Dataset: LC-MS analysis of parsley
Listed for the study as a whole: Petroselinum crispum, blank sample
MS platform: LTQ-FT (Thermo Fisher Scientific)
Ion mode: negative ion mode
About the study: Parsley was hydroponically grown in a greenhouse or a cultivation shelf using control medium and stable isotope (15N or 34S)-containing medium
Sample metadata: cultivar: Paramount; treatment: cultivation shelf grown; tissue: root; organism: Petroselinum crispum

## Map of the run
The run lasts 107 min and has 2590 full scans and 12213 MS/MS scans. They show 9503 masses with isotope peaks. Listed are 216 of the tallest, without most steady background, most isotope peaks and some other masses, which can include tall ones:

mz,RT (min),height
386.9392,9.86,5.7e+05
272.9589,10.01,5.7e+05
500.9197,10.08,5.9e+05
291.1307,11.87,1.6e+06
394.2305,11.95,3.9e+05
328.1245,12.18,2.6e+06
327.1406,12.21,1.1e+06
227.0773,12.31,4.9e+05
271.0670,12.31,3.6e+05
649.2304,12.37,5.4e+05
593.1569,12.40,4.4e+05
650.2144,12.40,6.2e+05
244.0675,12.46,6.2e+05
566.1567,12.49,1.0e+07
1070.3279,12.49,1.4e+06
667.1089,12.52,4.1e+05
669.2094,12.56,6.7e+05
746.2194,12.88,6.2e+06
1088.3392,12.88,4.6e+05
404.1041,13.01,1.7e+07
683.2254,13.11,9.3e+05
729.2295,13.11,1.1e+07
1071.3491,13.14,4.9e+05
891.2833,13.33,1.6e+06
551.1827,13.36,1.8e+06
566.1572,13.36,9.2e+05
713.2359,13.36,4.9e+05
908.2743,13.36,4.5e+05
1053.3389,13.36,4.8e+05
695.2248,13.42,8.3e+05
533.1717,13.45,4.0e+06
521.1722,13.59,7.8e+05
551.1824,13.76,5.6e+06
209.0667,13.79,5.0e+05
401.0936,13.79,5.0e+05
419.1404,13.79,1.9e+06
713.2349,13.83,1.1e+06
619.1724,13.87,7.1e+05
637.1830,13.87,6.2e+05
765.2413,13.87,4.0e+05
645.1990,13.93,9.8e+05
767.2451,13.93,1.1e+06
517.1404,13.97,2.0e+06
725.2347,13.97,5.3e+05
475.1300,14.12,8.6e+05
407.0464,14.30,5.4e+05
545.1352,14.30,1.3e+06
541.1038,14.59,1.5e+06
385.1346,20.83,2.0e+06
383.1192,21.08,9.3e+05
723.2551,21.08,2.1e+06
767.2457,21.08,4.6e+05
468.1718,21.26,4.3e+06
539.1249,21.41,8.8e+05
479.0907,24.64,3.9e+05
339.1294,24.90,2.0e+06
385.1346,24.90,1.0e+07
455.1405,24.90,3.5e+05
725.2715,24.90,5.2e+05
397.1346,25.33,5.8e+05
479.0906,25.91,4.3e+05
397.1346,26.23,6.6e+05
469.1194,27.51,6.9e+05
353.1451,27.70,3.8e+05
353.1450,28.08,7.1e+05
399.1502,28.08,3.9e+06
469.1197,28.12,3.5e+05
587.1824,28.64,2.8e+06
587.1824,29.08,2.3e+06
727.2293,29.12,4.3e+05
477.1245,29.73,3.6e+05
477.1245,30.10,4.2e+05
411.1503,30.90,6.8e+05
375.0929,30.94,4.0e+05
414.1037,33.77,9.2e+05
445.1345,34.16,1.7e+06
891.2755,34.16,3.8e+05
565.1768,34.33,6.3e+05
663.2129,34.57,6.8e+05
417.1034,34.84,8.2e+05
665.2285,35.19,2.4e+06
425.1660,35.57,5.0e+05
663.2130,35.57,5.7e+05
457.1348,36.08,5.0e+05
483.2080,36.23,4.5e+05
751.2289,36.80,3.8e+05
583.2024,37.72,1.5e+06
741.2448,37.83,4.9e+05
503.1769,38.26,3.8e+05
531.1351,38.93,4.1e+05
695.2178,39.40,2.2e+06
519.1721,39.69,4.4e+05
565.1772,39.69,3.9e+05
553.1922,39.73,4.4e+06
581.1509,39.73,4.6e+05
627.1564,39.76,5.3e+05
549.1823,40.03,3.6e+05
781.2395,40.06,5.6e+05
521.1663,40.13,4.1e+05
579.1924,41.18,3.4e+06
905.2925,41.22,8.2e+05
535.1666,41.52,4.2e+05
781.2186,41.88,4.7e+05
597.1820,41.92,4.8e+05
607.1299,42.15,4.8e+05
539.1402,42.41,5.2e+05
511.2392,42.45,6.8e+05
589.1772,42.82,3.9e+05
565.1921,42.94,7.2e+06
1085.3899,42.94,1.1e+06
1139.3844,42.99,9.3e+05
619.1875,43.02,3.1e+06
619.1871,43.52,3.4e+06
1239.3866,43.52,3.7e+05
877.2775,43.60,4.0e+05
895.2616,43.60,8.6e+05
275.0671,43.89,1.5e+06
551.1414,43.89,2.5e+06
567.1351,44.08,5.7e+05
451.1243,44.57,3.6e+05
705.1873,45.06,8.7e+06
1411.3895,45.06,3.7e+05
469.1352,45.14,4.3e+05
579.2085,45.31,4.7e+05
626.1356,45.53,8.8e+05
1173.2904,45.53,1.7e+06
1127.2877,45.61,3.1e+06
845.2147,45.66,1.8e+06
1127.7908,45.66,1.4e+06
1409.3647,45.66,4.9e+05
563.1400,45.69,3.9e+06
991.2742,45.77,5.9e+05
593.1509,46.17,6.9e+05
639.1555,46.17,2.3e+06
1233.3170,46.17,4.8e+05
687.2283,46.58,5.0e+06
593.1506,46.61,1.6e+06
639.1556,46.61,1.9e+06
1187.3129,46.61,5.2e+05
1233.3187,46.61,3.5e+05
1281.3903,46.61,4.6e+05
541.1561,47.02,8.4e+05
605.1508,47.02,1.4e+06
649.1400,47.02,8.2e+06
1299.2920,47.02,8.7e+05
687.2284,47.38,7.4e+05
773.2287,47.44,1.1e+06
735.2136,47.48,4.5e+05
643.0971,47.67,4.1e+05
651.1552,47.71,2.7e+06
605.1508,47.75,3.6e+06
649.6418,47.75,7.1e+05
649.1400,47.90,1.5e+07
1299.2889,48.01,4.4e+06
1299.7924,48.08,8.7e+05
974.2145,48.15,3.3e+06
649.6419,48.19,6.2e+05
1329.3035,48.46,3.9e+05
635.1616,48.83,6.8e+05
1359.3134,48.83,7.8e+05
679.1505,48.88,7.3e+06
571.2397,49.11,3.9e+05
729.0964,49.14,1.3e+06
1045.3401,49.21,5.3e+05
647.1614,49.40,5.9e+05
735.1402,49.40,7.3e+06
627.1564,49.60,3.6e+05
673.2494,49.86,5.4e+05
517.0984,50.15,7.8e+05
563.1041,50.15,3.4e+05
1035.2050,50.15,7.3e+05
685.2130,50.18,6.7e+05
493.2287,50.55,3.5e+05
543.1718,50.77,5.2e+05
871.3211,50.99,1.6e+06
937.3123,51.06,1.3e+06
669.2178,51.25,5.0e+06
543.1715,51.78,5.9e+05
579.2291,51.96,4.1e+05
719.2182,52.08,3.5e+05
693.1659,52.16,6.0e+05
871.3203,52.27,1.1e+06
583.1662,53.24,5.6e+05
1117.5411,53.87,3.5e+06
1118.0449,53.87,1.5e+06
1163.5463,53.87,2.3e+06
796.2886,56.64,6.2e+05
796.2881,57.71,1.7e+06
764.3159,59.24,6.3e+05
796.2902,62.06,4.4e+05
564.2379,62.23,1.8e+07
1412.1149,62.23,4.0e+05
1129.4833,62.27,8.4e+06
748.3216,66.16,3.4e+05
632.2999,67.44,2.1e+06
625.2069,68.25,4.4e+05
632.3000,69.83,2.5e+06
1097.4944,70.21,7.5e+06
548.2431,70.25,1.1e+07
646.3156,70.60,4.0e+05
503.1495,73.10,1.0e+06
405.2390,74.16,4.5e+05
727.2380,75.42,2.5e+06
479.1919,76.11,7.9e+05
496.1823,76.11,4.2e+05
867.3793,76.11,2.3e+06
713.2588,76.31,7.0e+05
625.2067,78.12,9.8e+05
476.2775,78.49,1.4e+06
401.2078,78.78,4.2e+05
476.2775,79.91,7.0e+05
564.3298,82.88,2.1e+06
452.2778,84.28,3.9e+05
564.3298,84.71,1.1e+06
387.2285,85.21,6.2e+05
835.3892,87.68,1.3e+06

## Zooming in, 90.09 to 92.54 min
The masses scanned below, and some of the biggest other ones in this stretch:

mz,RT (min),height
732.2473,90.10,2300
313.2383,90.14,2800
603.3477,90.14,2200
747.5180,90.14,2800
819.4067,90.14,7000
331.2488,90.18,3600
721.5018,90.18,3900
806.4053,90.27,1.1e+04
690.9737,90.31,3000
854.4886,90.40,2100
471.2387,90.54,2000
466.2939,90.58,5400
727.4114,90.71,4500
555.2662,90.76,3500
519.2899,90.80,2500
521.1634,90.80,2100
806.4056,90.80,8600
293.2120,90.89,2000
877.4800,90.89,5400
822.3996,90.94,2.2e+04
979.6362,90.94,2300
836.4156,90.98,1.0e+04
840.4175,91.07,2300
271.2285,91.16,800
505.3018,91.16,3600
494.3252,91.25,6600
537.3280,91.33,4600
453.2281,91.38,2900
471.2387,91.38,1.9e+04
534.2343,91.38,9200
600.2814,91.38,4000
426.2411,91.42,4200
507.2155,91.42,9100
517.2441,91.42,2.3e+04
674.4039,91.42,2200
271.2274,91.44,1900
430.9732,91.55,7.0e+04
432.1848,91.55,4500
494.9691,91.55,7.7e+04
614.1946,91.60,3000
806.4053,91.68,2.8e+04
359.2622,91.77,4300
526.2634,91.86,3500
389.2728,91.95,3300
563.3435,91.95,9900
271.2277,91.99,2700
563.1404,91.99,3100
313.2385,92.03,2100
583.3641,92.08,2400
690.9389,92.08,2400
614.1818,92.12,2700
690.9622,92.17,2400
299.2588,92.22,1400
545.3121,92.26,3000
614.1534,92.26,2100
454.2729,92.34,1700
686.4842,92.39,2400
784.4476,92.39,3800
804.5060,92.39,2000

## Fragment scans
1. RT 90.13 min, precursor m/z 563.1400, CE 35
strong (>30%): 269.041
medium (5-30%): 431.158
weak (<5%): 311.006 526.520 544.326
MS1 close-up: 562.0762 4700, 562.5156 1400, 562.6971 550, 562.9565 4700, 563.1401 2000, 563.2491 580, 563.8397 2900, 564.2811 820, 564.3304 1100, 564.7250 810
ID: Ion C26H27O14-, likely [M-H]- of C26H28O14; structure open. The spectrum may be mixed.
Structure candidates for C26H28O14 [M-H]-, most likely first: 0.08 Apiin, O=c1cc(-c2ccc(O)cc2)oc2cc(OC3OC(CO)C(O)C(O)C3OC3OCC(O)(CO)C3O)cc(O)c12; 0.05 O=c1cc(-c2ccc(O)cc2)oc2cc(OC3OC(CO)C(OC4OCC(O)(CO)C4O)C(O)C3O)cc(O)c12; 0.04 O=c1cc(-c2ccc(OC3OC(CO)C(OC4OC(CO)C(O)C4O)C(O)C3O)cc2)oc2cc(O)cc(O)c12; 0.83 none of these

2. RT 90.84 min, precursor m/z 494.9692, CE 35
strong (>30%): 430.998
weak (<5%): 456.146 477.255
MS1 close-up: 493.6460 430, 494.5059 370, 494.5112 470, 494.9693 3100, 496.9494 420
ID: Ranked ion formulas (unconfirmed): C10H13N2O17P2- 0.11. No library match.

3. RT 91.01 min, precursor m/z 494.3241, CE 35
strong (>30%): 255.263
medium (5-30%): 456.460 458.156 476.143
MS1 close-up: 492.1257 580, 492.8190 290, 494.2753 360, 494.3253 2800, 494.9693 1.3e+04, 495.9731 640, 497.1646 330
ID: Best ion formula, uncertain: C24H49NO7P-. A better scan would help confirm this. Much of the strong signal is not assigned to this ion. The spectrum may be mixed.

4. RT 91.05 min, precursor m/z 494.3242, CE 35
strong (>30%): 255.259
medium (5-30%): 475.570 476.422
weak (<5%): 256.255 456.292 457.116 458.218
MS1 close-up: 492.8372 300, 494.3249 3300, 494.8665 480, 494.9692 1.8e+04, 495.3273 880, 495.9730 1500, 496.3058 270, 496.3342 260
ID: Best ion formula, uncertain: C24H49NO7P-. A better scan would help confirm this. The spectrum may be mixed.

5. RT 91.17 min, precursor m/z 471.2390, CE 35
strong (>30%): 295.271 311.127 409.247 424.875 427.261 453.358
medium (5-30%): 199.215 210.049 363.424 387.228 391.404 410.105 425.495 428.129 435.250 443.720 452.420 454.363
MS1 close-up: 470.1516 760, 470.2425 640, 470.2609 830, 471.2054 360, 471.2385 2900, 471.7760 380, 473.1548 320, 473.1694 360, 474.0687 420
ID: Best ion formula, uncertain: C27H35O7-. Much of the strong signal is not assigned to this ion.

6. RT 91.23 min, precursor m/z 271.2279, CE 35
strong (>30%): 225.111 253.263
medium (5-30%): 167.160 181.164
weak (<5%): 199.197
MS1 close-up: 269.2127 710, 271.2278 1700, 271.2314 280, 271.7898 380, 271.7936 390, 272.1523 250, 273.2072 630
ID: Best ion formula, uncertain: C16H31O3-. Much of the strong signal is not assigned to this ion.

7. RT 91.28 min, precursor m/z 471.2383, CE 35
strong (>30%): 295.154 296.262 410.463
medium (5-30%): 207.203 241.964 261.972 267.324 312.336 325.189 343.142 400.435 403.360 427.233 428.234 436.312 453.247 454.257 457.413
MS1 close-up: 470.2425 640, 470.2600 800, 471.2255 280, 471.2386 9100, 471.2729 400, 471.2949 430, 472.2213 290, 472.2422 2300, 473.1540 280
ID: Best ion formula, uncertain: C27H35O7-. A better scan would help confirm this. Much of the strong signal is not assigned to this ion.

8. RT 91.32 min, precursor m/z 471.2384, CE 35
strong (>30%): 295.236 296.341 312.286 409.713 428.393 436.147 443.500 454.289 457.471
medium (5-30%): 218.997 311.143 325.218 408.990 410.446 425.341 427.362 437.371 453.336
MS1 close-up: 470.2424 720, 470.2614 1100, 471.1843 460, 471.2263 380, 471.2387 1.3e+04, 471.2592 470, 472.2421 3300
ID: Best ion formula, uncertain: C27H35O7-. Much of the strong signal is not assigned to this ion.

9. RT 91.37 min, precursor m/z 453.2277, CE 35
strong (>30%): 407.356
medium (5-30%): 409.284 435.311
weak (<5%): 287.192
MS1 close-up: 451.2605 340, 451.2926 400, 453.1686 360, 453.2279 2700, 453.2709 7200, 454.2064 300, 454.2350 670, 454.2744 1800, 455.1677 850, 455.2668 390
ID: Best ion formula, uncertain: C27H33O6-. This ion alone may not settle the call. Much of the strong signal is not assigned to this ion. The spectrum may be mixed.

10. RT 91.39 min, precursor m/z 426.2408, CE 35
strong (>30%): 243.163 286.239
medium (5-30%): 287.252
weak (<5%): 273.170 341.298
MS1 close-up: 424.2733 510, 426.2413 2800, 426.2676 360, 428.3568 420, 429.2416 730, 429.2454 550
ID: Ranked ion formulas (unconfirmed): C22H37NO5P- 0.76. Top candidate: [M-H]- of C22H38NO5P. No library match.

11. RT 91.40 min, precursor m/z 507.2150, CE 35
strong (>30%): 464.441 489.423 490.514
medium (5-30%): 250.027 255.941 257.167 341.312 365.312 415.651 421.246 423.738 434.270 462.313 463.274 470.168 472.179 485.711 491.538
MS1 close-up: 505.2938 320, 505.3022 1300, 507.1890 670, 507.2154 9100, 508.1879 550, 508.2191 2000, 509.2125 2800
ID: This mass peaks at the same time as that of scan 5, and the two masses fit one molecule, C27H36O7, as [M-H]- there and [M+Cl]- here. The ion is then C27H36ClO7-.

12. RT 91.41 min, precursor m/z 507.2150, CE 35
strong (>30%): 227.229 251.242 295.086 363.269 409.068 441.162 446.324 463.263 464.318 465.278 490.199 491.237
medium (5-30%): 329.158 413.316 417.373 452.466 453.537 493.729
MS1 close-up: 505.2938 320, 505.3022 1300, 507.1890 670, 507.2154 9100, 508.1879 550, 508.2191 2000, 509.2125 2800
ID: This mass peaks at the same time as that of scan 5, and together they fit one molecule, C27H36O7, as [M-H]- there and [M+Cl]- here. That would make the ion C27H36ClO7-.

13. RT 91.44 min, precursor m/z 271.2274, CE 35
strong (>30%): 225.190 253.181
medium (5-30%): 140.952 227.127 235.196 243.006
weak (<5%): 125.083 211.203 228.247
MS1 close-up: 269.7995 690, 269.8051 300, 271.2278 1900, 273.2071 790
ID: Best ion formula, uncertain: C16H31O3-. Much of the strong signal is not assigned to this ion.

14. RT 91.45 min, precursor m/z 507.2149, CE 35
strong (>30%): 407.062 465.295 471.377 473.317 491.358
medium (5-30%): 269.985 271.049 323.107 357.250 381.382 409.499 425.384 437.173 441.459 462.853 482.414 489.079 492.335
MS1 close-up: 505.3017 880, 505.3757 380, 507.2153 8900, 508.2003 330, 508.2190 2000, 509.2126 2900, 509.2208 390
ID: This mass peaks at the same time as that of scan 5, and the two masses fit one molecule, C27H36O7, as [M-H]- there and [M+Cl]- here. That would make the ion C27H36ClO7-.

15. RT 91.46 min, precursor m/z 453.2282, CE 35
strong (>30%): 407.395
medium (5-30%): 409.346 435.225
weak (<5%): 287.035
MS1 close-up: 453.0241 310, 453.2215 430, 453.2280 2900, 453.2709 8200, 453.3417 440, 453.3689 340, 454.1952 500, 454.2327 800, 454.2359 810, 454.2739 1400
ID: Best ion formula, uncertain: C27H33O6-. This ion alone may not settle the call. Much of the strong signal is not assigned to this ion. The spectrum may be mixed.

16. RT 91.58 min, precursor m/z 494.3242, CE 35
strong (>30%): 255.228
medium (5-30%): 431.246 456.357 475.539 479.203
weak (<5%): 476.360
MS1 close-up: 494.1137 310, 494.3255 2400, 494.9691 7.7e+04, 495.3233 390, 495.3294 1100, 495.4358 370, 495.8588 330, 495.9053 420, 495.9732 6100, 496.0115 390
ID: Best ion formula, uncertain: C24H49NO7P-. Much of the strong signal is not assigned to this ion. The spectrum may be mixed.

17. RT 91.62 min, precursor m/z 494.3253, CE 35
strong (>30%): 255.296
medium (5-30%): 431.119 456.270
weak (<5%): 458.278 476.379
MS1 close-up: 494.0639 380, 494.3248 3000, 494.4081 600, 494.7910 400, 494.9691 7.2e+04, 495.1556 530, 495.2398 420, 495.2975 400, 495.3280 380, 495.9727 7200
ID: Best ion formula, uncertain: C24H49NO7P-. A better scan would help confirm this. Much of the strong signal is not assigned to this ion. The spectrum may be mixed.

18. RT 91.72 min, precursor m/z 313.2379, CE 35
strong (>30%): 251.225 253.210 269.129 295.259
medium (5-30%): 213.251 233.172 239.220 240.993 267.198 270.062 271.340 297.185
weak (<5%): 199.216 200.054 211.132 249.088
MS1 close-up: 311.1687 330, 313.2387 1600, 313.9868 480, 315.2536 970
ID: Best ion formula, uncertain: C18H33O4-. Much of the strong signal is not assigned to this ion.

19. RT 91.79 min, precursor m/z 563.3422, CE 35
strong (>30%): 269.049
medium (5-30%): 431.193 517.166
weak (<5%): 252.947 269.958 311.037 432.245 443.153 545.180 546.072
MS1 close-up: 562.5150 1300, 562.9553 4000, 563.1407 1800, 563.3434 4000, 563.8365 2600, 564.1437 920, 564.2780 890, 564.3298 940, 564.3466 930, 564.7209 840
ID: Ranked ion formulas (unconfirmed): C22H52N4O10P- 0.43. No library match. The spectrum may be mixed.

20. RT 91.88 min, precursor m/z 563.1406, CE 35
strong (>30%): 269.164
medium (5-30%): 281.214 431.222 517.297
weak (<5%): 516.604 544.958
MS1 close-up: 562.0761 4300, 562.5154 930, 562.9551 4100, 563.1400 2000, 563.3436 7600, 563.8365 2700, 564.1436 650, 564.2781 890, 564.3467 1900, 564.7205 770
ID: Best ion formula, uncertain: C26H27O14-. A better scan would help confirm this. Much of the strong signal is not assigned to this ion. The spectrum may be mixed.

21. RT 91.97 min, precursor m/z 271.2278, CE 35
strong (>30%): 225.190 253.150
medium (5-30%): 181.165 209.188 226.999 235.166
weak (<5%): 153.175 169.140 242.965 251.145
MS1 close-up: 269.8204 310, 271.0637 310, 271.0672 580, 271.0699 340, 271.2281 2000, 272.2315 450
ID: Best ion formula, uncertain: C16H31O3-. Much of the strong signal is not assigned to this ion.

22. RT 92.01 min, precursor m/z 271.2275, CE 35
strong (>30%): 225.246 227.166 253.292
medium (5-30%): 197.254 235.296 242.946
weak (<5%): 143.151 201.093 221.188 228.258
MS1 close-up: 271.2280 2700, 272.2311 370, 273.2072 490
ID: Best ion formula, uncertain: C16H31O3-. Much of the strong signal is not assigned to this ion.

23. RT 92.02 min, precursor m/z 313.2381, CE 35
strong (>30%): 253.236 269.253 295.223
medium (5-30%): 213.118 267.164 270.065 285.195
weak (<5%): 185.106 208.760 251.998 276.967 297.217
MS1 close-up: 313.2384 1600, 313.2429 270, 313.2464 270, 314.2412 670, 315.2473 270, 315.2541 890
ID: Best ion formula, uncertain: C18H33O4-.

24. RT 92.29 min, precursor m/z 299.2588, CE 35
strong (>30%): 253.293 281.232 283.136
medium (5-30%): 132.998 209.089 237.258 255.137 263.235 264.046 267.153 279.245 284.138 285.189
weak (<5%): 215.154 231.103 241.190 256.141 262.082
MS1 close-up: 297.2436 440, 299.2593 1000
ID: Best ion formula, uncertain: C18H35O3-. Much of the strong signal is not assigned to this ion.

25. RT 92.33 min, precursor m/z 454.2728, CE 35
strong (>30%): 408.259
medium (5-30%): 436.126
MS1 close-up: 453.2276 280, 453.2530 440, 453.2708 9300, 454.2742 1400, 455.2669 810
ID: Best ion formula, uncertain: C26H36N3O4-. Much of the strong signal is not assigned to this ion.

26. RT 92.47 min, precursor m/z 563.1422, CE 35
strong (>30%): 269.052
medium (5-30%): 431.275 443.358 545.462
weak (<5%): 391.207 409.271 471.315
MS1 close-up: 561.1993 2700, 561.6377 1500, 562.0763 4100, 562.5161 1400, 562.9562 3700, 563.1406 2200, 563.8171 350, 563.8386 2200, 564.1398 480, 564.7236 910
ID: Best ion formula, uncertain: C26H27O14-. A better scan would help confirm this. The spectrum may be mixed.
Structure candidates for C26H28O14 [M-H]-, most likely first: 0.07 Schaftoside, O=c1cc(-c2ccc(O)cc2)oc2c(C3OCC(O)C(O)C3O)c(O)c(C3OC(CO)C(O)C(O)C3O)c(O)c12; 0.03 O=c1c(OC2OC(CO)C(O)C(O)C2OC2OCC(O)C(O)C2O)c(-c2ccccc2)oc2cc(O)cc(O)c12; 0.90 none of these
Peak assignments: 269.052 C8H13O10-

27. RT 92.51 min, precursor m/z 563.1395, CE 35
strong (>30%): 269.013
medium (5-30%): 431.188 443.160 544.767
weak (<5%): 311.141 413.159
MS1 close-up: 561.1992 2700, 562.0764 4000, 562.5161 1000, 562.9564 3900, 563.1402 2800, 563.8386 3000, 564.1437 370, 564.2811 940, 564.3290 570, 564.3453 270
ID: Best ion formula, uncertain: C26H27O14-. A better scan would help confirm this. The spectrum may be mixed.

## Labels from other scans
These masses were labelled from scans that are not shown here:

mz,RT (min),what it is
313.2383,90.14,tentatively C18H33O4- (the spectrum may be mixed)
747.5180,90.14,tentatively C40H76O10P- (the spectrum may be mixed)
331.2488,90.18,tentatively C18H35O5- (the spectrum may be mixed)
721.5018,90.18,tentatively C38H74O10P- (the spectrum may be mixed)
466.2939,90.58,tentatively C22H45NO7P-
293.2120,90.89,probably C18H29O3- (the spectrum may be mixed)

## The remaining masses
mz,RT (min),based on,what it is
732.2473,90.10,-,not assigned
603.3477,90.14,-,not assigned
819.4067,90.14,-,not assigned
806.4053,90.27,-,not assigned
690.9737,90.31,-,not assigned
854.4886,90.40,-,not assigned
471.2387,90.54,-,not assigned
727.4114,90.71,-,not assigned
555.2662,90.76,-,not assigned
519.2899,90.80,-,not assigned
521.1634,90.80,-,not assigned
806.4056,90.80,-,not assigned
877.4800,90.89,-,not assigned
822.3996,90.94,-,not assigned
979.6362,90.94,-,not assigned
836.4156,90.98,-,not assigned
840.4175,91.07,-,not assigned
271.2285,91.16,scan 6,tentatively C16H31O3- (the spectrum may be mixed)
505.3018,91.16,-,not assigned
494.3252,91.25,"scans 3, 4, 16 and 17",tentatively C24H49NO7P- (the spectrum may be mixed)
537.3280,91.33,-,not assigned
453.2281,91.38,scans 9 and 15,tentatively C27H33O6- (the spectrum may be mixed)
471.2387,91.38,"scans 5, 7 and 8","tentatively C27H35O7- (the spectrum may be mixed), which with 517.2441, 507.2155 and 534.2343 fits [M-H]- of C27H36O7"
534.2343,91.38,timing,probably [M+NO3]- of the molecule that gives 471.2387 (tentatively C27H36O7)
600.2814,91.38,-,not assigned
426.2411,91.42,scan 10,not assigned
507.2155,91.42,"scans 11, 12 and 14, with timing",probably [M+Cl]- of the molecule that gives 471.2387 (tentatively C27H36O7)
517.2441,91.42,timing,probably [M+HCOO]- of the molecule that gives 471.2387 (tentatively C27H36O7)
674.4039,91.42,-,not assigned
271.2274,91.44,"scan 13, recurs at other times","tentatively C16H31O3- (the spectrum may be mixed) (perhaps background, or a peak's tail)"
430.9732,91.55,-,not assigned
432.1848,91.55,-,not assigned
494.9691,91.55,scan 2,not assigned
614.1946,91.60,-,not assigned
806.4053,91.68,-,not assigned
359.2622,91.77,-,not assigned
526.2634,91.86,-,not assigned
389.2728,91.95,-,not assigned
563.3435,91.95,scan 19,not assigned
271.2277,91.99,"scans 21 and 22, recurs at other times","tentatively C16H31O3- (the spectrum may be mixed) (perhaps background, or a peak's tail)"
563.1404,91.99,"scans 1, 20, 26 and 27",probably C26H28O14 [M-H]- (the spectrum may be mixed)
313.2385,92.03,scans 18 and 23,tentatively C18H33O4- (the spectrum may be mixed)
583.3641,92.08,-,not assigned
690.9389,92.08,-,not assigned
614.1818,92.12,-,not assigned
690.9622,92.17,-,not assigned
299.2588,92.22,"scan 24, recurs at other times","tentatively C18H35O3- (the spectrum may be mixed) (perhaps background, or a peak's tail)"
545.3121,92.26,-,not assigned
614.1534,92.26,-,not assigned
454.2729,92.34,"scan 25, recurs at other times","tentatively C26H36N3O4- (the spectrum may be mixed) (perhaps background, or a peak's tail)"
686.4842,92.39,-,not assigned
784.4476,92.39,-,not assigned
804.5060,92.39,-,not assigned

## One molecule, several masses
- At 91.38 min, 4 masses probably come from one molecule, C27H36O7: 471.2387 [M-H]-, 517.2441 [M+HCOO]-, 507.2155 [M+Cl]- and 534.2343 [M+NO3]-.